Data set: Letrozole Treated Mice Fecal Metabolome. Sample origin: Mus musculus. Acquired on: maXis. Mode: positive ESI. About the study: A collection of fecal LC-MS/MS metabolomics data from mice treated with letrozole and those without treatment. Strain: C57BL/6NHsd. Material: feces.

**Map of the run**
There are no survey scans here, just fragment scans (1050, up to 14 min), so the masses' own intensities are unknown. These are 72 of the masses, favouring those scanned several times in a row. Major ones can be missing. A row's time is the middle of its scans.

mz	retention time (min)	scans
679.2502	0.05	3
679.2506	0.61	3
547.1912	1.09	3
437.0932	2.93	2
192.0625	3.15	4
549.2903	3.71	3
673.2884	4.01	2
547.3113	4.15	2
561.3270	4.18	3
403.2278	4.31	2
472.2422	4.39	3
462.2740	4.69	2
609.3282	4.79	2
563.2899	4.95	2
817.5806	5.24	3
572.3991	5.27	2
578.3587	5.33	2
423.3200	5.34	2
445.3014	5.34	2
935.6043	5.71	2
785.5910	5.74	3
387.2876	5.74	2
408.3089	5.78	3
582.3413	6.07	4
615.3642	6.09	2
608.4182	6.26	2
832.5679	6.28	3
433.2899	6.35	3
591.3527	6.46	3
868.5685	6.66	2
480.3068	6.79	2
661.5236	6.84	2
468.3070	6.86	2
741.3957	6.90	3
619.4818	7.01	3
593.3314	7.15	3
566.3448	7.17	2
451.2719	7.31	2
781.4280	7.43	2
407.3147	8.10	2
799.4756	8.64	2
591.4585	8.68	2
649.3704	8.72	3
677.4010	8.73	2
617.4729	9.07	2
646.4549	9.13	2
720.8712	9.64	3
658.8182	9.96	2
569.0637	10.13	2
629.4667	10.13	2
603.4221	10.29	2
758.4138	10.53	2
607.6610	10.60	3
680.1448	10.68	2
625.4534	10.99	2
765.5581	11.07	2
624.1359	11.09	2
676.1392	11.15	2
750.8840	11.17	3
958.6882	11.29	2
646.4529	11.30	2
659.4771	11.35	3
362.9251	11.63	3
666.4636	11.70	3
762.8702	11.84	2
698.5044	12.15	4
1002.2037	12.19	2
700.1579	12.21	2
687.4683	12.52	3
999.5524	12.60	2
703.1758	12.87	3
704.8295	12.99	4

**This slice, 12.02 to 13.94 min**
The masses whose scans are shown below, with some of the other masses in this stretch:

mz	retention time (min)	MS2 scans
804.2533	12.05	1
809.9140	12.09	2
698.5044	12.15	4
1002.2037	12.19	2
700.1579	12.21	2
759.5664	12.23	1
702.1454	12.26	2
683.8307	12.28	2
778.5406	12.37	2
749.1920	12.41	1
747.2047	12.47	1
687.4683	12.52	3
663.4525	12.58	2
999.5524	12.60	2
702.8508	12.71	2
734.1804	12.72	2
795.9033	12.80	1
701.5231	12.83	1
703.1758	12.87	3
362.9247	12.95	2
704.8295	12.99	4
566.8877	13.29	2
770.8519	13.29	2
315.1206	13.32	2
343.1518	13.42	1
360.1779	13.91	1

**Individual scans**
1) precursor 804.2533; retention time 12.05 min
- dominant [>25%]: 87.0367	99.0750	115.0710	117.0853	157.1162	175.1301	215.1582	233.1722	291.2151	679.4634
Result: Best ion formula, uncertain: C34H46NO21+. This scan alone may not settle the call. Some main peaks are unassigned, so the spectrum may be mixed.

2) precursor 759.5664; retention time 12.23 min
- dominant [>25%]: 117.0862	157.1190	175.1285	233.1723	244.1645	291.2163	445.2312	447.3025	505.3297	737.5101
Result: Not annotated.

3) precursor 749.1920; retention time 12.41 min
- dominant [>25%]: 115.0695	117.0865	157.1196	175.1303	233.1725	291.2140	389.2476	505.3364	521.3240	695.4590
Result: No confident match or formula.

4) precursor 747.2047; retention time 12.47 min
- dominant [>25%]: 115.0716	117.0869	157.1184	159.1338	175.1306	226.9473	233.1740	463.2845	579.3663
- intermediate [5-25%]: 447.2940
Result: Unassigned.

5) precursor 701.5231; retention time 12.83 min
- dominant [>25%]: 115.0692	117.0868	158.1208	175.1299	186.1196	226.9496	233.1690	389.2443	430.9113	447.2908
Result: No annotation.

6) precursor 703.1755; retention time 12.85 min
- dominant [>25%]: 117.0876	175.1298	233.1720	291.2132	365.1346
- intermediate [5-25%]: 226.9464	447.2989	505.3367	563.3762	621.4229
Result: Unassigned.

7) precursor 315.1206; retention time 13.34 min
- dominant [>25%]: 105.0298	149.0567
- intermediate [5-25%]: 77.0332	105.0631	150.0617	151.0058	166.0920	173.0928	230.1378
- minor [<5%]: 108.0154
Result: The ion is C18H19O5+. Some main peaks are unassigned, so the spectrum may be mixed.

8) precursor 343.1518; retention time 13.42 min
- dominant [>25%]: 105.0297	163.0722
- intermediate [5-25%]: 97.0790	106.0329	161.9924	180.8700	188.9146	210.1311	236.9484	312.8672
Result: Best ion formula, uncertain: C20H23O5+. Some main peaks are unassigned, so the spectrum may be mixed.

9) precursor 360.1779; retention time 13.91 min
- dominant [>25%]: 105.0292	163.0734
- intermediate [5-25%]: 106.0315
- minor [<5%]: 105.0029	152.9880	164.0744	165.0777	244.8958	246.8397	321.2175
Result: Best ion formula, uncertain: C20H26NO5+. Another ion of the same compound would help confirm this. Some main peaks are unassigned, so the spectrum may be mixed.

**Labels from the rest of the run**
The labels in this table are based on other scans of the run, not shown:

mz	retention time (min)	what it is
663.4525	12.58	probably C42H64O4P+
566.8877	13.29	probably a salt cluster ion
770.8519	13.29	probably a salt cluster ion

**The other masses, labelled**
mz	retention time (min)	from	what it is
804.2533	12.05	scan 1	tentatively C34H46NO21+ (the spectrum may be mixed)
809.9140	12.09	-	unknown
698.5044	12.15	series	likely a PEG-type polymer or detergent, in a series with steps of C2H4O
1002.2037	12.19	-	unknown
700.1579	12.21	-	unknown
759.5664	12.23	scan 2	unknown
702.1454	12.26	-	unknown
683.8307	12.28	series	likely a PEG-type polymer or detergent, in a series with steps of C2H4O
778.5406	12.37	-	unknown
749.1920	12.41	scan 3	unknown
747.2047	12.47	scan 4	unknown
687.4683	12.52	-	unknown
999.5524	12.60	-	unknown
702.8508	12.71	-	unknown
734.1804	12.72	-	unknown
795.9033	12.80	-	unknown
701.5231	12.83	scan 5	unknown
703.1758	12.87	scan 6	unknown
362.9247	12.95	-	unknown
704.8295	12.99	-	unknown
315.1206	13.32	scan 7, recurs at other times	probably C18H19O5+ (the spectrum may be mixed) (perhaps background, or a peak's tail)
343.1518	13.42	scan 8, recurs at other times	tentatively C20H23O5+ (the spectrum may be mixed) (perhaps background, or a peak's tail)
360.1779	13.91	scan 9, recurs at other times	tentatively C20H26NO5+ (the spectrum may be mixed) (perhaps background, or a peak's tail)